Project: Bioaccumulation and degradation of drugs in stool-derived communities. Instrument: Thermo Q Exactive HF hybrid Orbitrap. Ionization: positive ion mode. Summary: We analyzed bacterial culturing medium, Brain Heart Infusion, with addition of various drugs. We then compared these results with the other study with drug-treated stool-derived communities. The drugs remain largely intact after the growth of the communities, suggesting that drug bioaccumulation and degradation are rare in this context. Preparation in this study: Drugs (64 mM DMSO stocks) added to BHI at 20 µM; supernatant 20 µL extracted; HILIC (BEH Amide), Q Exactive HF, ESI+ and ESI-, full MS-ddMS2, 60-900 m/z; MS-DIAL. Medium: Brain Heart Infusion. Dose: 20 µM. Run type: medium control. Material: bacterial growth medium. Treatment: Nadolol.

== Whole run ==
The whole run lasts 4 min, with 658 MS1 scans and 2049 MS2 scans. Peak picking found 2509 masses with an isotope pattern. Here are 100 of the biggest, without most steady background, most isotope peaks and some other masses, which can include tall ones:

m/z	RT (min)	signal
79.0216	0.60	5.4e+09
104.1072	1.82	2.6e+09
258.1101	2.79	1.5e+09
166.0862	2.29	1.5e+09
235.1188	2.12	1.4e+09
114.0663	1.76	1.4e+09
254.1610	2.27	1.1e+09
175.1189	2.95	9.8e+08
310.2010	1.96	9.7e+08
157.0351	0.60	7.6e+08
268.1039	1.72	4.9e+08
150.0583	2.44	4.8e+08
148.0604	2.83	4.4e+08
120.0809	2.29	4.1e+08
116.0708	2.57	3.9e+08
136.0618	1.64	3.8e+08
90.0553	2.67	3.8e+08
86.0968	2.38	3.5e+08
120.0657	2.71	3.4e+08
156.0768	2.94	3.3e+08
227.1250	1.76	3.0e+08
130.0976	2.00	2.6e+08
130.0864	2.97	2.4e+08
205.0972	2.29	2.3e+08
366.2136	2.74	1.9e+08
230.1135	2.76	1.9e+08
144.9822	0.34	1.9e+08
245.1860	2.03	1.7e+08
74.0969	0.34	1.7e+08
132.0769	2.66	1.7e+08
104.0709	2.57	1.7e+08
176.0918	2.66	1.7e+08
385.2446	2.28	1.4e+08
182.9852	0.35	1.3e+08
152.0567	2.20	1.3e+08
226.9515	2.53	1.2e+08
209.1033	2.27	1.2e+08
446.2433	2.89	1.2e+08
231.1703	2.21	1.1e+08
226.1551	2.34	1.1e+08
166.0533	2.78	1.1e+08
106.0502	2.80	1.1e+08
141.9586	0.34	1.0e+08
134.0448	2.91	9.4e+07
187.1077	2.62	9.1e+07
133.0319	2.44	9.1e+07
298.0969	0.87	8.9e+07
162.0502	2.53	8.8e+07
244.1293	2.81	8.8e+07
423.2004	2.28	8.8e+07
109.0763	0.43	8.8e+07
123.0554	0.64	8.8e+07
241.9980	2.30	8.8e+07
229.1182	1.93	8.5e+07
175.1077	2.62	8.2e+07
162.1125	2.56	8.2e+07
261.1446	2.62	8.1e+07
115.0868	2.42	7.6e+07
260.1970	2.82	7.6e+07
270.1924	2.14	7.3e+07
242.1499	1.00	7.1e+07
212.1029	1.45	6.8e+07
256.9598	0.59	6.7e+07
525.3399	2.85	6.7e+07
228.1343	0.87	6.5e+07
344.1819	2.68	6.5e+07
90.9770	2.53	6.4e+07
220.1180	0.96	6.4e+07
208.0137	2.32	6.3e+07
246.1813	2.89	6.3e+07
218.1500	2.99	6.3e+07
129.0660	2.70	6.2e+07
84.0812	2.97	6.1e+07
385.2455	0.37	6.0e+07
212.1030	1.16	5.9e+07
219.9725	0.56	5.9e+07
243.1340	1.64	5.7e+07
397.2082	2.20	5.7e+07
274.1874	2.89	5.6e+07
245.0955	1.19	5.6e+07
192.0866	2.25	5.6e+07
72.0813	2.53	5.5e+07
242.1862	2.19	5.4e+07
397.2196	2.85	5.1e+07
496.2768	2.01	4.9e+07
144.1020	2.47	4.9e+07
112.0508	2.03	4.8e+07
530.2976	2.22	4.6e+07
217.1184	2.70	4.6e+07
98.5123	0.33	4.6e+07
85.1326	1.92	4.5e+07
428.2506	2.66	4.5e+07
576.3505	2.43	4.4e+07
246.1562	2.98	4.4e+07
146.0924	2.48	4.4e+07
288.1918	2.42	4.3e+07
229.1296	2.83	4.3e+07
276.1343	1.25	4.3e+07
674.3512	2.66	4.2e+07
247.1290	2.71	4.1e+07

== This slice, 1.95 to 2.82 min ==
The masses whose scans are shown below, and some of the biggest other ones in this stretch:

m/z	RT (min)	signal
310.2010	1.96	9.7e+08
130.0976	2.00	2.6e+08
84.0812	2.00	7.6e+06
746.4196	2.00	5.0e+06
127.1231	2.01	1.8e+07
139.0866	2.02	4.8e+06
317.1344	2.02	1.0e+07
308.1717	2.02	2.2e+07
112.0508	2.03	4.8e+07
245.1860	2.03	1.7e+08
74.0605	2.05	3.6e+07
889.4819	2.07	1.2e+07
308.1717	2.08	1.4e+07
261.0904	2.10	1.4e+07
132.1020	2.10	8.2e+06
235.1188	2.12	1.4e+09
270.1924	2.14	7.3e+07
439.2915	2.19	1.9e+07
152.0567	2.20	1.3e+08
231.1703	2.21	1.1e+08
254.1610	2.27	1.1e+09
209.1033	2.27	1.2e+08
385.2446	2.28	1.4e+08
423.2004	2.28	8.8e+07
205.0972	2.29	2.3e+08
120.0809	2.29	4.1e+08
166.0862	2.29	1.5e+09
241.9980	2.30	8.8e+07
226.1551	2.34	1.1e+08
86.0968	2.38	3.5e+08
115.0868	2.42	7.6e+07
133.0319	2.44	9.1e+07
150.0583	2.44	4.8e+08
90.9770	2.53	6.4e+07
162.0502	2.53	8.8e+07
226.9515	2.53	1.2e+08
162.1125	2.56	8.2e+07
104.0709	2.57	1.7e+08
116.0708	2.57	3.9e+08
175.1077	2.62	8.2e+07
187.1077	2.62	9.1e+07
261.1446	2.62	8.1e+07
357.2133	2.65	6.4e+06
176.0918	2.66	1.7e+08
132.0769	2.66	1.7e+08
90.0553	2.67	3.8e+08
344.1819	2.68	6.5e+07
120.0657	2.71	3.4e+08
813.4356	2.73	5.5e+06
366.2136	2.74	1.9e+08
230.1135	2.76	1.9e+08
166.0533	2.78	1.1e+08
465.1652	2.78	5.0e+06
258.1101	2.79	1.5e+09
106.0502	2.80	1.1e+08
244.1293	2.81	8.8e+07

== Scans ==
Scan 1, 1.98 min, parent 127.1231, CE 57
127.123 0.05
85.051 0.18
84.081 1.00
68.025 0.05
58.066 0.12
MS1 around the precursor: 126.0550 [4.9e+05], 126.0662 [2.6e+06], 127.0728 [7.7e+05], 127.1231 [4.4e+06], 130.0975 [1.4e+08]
Fragment formulas: 84.081 C5H10N+, 58.066 C3H8N+. C7H15N2+; most likely C7H14N2 as [M+H]+. No structure assigned. (p = 0.73)

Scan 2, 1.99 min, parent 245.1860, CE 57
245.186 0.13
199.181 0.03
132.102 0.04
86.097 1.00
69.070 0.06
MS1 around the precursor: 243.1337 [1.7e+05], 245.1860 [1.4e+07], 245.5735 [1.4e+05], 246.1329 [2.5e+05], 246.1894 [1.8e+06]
Peaks explained: 86.097 C5H12N+, 69.070 C5H9+. C12H25N2O3+; most likely C12H24N2O3 as [M+H]+. No structure assigned. (p = 1.00).
Possible structures for C12H24N2O3 [M+H]+ (probability): Isoleucylisoleucine, CCC(C)C(N)C(=O)NC(C(=O)O)C(C)CC: 6% | Leucylleucine, CC(C)CC(N)C(=O)NC(CC(C)C)C(=O)O: 5% | H-Leu-Ile-OH, CCC(C)C(NC(=O)C(N)CC(C)C)C(=O)O: 5% | H-Ile-Leu-OH, CCC(C)C(N)C(=O)NC(CC(C)C)C(=O)O: 4% | something else: 80%

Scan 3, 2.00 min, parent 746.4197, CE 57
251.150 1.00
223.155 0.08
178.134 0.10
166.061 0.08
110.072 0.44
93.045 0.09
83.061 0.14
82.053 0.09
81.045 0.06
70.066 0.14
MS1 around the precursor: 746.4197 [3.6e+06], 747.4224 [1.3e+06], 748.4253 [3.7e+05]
Fragments: 110.072 C5H8N3+, 83.061 C4H7N2+. C35H56N9O9+; most likely C35H55N9O9 as [M+H]+. No structure assigned. (p = 0.83)

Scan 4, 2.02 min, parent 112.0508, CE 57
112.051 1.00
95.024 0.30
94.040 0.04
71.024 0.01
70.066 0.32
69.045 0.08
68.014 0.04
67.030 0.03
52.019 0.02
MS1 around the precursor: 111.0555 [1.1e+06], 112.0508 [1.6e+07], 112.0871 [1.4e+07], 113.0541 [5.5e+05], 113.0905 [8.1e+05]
Fragment formulas: 95.024 C4H3N2O+, 94.040 C4H4N3+, 69.045 C3H5N2+. Likely Cytosine, N=c1ccnc(O)[nH]1 (C4H5N3O, [M+H]+). (p = 0.81).
Possible structures for C4H5N3O [M+H]+ (probability): Cytosine, N=c1ccnc(O)[nH]1: 81% | something else: 19%

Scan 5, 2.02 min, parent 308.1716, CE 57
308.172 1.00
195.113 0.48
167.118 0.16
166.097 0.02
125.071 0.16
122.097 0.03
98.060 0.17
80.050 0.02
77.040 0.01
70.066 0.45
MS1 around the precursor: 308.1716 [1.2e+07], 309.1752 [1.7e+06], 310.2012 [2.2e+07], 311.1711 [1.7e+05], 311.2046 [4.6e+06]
Fragment formulas: 195.113 C10H15N2O2+, 167.118 C9H15N2O+, 98.060 C5H8NO+, 70.066 C4H8N+. C14H22N5O3+; most likely C14H21N5O3 as [M+H]+. No structure assigned. (p = 0.78)

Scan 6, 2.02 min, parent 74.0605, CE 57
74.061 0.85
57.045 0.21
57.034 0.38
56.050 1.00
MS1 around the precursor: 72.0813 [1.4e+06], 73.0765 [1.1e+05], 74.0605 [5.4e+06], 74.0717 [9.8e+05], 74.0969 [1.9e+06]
Assigned ions: 57.034 C3H5O+, 56.050 C3H6N+. Best ion formula, uncertain: C3H8NO+. (p = 0.83).
Possible structures for C3H7NO [M+H]+ (probability): 2-aminoprop-2-en-1-ol, C=C(N)CO: 9% | N-Methylacetamide, CNC(C)=O: 8% | Propanamide, CCC(N)=O: 7% | Aminoacetone, CC(=O)CN: 6% | 3-aminoprop-2-en-1-ol, NC=CCO: 6% | something else: 64%

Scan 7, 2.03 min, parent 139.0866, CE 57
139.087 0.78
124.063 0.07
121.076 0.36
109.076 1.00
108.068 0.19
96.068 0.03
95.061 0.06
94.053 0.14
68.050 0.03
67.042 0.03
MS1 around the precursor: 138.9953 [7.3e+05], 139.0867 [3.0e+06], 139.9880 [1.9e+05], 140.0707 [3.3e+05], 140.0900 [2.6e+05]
Fragment formulas: 121.076 C7H9N2+, 109.076 C6H9N2+, 95.061 C5H7N2+. C7H11N2O+; most likely C7H10N2O as [M+H]+. No structure assigned. (p = 0.99)

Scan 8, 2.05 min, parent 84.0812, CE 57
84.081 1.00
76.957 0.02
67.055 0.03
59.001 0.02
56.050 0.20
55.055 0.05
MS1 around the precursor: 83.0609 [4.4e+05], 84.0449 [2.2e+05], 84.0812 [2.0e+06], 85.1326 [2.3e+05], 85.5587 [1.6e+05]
Peaks explained: 67.055 C5H7+, 56.050 C3H6N+, 55.055 C4H7+. Ion formula C5H10N+; adduct and structure open. (p = 1.00).
Possible structures (probability): Prolinol, OCC1CCCN1 as [M+H-H2O]+: 14% | piperidin-3-ol, OC1CCCNC1 as [M+H-H2O]+: 10% | Tetrahydropyridine, C1=CNCCC1 as [M+H]+: 5% | something else: 71%

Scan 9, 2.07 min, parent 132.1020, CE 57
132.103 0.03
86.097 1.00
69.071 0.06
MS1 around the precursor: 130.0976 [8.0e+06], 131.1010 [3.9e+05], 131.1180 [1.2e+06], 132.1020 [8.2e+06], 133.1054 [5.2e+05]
C6H14NO2+; most likely C6H13NO2 as [M+H]+. No structure assigned. (p = 0.99) Likely class: Carboxylic acids and derivatives.

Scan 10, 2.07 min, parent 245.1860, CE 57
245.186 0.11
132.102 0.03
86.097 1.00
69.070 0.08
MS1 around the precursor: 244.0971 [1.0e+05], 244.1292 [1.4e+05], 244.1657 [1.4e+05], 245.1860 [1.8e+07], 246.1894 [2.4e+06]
Assigned ions: 86.097 C5H12N+, 69.070 C5H9+. Ion formula C12H25N2O3+; adduct and structure open. (p = 1.00)

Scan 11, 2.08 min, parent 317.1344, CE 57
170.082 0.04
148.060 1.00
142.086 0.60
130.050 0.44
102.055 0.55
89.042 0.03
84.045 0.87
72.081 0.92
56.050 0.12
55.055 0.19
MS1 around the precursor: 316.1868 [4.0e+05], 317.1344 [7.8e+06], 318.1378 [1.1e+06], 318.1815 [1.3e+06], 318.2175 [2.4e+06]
Assigned product ions: 148.060 C5H10NO4+, 72.081 C4H10N+. C13H21N2O7+; most likely C13H20N2O7 as [M+H]+. No structure assigned. (p = 1.00). Likely class: Carboxylic acids and derivatives.
Possible structures for C13H20N2O7 [M+H]+ (probability): CC(=O)C(=O)NC(C(=O)NC(CCC(=O)O)C(=O)O)C(C)C (in silico): 12% | something else: 88%

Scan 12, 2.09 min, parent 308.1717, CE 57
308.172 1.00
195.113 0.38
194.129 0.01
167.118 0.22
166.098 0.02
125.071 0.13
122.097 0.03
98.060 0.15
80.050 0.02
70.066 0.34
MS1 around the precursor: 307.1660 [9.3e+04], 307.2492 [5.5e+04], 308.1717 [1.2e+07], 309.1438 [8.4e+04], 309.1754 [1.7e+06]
Fragment formulas: 195.113 C10H15N2O2+, 70.066 C4H8N+. C14H22N5O3+; most likely C14H21N5O3 as [M+H]+. No structure assigned. (p = 0.78)

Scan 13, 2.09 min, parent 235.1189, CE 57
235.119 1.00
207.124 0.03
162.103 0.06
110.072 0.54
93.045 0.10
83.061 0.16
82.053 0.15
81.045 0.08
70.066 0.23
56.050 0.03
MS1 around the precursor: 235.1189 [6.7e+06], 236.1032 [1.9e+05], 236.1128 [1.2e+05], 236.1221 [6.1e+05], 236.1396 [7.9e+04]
Assigned ions: 162.103 C9H12N3+, 110.072 C5H8N3+, 93.045 C5H5N2+, 83.061 C4H7N2+, 81.045 C4H5N2+, 70.066 C4H8N+. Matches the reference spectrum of Cyclo(his-pro). Formula C11H14N4O2, ion [M+H]+, structure O=C1NC(Cc2cnc[nH]2)C(=O)N2CCCC12.

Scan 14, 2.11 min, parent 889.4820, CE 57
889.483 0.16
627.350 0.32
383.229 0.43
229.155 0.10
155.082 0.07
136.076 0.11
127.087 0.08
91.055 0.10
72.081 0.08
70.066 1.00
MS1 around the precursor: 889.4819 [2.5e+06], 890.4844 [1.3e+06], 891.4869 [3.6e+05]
Assigned ions: 136.076 C8H10NO+, 70.066 C4H8N+. C46H65N8O10+; most likely C46H64N8O10 as [M+H]+. No structure assigned. (p = 0.97)

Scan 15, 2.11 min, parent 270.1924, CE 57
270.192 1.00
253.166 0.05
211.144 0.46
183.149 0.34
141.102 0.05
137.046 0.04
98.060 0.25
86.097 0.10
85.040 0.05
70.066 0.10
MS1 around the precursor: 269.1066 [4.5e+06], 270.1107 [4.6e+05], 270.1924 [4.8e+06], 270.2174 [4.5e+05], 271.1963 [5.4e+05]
Fragment formulas: 211.144 C11H19N2O2+, 183.149 C10H19N2O+, 98.060 C5H8NO+. C12H24N5O2+; most likely C12H23N5O2 as [M+H]+. No structure assigned. (p = 0.98). Likely class: Carboxylic acids and derivatives.
Possible structures for C12H23N5O2 [M+H]+ (probability): cyclo(L-Leu-Arg), CC(C)CC1NC(=O)C(CCCNC(=N)N)NC1=O: 44% | CCC(C)C1NC(=O)C(CCCNC(=N)N)NC1=O (in silico): 7% | something else: 49%

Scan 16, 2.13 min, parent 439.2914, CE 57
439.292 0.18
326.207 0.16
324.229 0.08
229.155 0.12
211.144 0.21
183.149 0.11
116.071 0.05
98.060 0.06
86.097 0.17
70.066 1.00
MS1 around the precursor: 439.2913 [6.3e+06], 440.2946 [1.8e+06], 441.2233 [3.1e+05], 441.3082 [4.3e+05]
C22H39N4O5+; most likely C22H38N4O5 as [M+H]+. No structure assigned. (p = 0.99).
Possible structures for C22H38N4O5 [M+H]+ (probability): CC(C)CC(N)C(=O)N1CCCC1C(=O)N1CCCC1C(=O)NC(CC(C)C)C(=O)O: 4% | CCC(C)C(NC(=O)C1CCCN1C(=O)C1CCCN1C(=O)C(N)CC(C)C)C(=O)O (in silico): 4% | CCC(C)C(N)C(=O)N1CCCC1C(=O)N1CCCC1C(=O)NC(C(=O)O)C(C)CC (in silico): 3% | CCC(C)C(N)C(=O)N1CCCC1C(=O)N1CCCC1C(=O)NC(CC(C)C)C(=O)O (in silico): 3% | something else: 86%

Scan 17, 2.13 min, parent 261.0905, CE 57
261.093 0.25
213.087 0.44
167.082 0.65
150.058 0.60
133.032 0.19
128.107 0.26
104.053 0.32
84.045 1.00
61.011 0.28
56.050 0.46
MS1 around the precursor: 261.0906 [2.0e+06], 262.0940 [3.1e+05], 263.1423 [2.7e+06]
Fragments: 167.082 C8H11N2O2+, 150.058 C5H12NO2S+, 84.045 C4H6NO+. [M+H]+ of C10H16N2O4S. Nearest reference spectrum PyroGlu-Met, CSCCC(NC(=O)C1CCC(=O)N1)C(=O)O; the fit is partial, so an isomer is as likely.

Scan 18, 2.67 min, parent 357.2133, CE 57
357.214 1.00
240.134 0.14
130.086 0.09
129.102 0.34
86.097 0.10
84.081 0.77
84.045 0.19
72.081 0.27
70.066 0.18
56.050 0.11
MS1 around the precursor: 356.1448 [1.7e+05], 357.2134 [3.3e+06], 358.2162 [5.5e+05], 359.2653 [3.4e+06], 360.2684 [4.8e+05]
Fragment formulas: 129.102 C6H13N2O+, 84.081 C5H10N+. Ion formula C16H29N4O5+; adduct and structure open. (p = 0.99)

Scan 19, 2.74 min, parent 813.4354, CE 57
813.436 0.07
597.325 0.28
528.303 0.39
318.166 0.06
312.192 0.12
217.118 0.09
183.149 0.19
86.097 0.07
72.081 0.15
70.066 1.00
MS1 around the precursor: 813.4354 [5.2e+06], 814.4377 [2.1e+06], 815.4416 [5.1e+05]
Peaks explained: 183.149 C10H19N2O+, 70.066 C4H8N+. C36H61N8O13+; most likely C36H60N8O13 as [M+H]+. No structure assigned. (p = 0.93)

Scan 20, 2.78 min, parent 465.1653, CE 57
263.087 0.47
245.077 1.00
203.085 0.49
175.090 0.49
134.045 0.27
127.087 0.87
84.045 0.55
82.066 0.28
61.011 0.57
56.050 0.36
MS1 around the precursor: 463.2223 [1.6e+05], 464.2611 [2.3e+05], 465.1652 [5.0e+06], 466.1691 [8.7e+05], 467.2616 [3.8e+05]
Fragments: 245.077 C9H13N2O6+, 127.087 C6H11N2O+, 61.011 C2H5S+. C17H29N4O9S+; most likely C17H28N4O9S as [M+H]+. No structure assigned. (p = 0.96). Likely class: Polypeptides.
Possible structures for C17H28N4O9S [M+H]+ (probability): CSCCC(NC(=O)C(C)N)C(=O)NC(CCC(=O)O)C(=O)NC(CC(=O)O)C(=O)O (in silico): 18% | something else: 82%

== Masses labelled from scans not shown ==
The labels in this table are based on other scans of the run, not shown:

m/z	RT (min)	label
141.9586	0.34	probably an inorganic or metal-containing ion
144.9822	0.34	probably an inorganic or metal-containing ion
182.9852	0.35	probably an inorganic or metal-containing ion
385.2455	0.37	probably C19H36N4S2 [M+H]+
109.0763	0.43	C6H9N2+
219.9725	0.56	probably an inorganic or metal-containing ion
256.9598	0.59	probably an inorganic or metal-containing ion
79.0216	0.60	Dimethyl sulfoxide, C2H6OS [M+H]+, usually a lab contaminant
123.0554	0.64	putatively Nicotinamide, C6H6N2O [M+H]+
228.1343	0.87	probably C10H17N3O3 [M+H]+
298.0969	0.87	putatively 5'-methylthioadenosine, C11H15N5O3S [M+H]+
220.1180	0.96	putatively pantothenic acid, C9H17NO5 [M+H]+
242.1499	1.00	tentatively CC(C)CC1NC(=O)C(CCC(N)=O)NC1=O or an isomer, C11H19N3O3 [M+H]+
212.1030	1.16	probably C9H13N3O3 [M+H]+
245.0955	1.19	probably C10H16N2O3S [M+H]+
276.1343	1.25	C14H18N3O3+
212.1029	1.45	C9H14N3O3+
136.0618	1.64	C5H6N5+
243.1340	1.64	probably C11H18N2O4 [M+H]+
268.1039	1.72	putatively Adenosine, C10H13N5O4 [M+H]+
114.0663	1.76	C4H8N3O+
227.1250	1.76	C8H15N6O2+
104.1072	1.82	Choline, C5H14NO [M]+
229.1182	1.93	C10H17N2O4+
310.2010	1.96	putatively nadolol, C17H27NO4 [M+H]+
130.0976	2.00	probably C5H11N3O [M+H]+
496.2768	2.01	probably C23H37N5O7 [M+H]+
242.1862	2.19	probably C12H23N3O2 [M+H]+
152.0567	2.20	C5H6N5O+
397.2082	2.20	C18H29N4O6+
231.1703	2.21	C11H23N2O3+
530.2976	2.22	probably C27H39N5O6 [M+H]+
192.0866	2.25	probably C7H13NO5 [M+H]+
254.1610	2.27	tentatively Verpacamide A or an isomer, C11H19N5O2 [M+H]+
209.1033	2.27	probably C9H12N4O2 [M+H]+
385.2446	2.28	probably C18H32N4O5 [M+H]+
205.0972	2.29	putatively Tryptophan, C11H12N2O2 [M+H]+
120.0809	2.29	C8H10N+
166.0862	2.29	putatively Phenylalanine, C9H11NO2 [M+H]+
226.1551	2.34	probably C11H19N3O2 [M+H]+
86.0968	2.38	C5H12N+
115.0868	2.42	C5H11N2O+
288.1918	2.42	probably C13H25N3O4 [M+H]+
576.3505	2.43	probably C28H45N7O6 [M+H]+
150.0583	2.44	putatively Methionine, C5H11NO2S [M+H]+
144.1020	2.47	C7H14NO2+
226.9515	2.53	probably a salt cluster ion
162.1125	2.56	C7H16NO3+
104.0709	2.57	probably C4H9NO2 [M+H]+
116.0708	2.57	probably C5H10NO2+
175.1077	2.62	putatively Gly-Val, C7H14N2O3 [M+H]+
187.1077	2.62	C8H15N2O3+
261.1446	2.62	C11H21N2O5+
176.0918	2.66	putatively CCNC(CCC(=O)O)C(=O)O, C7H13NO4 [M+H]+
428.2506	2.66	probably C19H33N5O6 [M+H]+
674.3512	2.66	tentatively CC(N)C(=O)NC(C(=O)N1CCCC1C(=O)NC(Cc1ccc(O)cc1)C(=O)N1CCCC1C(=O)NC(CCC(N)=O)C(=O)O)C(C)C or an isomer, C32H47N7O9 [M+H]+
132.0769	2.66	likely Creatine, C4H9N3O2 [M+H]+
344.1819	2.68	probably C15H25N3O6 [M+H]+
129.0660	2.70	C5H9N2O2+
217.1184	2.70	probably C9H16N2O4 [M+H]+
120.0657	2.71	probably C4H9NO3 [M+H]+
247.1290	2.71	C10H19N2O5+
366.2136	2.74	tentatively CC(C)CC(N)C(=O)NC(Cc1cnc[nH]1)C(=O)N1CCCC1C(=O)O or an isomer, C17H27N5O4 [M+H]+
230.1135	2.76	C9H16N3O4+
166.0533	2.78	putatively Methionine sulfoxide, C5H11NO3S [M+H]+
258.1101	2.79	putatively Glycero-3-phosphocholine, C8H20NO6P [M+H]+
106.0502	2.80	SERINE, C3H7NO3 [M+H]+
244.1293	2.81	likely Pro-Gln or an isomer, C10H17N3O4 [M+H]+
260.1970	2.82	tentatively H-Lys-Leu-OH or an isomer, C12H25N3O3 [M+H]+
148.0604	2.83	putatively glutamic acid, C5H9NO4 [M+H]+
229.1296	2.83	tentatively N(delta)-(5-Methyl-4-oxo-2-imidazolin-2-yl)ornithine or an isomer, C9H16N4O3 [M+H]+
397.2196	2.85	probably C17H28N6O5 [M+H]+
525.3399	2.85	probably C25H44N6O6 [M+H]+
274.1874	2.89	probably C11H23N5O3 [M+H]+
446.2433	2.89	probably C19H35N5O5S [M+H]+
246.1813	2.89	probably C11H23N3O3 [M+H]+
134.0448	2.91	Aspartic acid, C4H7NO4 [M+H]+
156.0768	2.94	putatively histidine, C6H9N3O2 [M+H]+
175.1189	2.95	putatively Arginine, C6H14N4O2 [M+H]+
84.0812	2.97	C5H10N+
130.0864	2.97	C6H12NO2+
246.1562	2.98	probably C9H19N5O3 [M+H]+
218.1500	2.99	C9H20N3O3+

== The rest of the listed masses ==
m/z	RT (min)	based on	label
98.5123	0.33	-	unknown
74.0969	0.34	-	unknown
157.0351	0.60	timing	probably [2M+H]+ of the molecule that gives 79.0216 (Dimethyl sulfoxide), usually a lab contaminant
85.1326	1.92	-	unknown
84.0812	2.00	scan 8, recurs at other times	C5H10N+ (perhaps background, or a peak's tail)
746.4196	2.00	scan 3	probably C35H55N9O9 [M+H]+
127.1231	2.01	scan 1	probably C7H14N2 [M+H]+
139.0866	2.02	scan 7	probably C7H10N2O [M+H]+
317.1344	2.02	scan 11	probably C13H20N2O7 [M+H]+
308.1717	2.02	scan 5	probably C14H21N5O3 [M+H]+
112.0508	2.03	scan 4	likely Cytosine, C4H5N3O [M+H]+
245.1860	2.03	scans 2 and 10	probably C12H24N2O3 [M+H]+
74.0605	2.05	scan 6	tentatively C3H8NO+
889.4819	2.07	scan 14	probably C46H64N8O10 [M+H]+
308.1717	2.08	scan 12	probably C14H21N5O3 [M+H]+
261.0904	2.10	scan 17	tentatively PyroGlu-Met or an isomer, C10H16N2O4S [M+H]+
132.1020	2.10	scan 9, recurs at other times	probably C6H13NO2 [M+H]+ (perhaps background, or a peak's tail)
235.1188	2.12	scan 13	putatively Cyclo(his-pro), C11H14N4O2 [M+H]+
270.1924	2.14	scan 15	probably C12H23N5O2 [M+H]+
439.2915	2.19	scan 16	probably C22H38N4O5 [M+H]+
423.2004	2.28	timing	probably [M+K]+ of the molecule that gives 385.2446 (C18H32N4O5)
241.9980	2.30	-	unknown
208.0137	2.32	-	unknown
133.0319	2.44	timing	probably [M+H-NH3]+ of the molecule that gives 150.0583 (putatively Methionine)
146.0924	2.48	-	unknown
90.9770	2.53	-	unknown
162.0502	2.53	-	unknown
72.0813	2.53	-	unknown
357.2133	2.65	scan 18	C16H29N4O5+
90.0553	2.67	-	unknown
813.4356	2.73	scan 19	probably C36H60N8O13 [M+H]+
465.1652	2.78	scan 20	probably C17H28N4O9S [M+H]+

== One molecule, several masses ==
- At 0.60 min, 2 masses probably come from one molecule, Dimethyl sulfoxide (C2H6OS), usually a lab contaminant: 79.0216 [M+H]+ and 157.0351 [2M+H]+.
- At 2.28 min, 2 masses probably come from one molecule, C18H32N4O5: 385.2446 [M+H]+ and 423.2004 [M+K]+.
- At 2.44 min, 2 masses probably come from one molecule, putatively Methionine (C5H11NO2S): 150.0583 [M+H]+ and 133.0319 [M+H-NH3]+.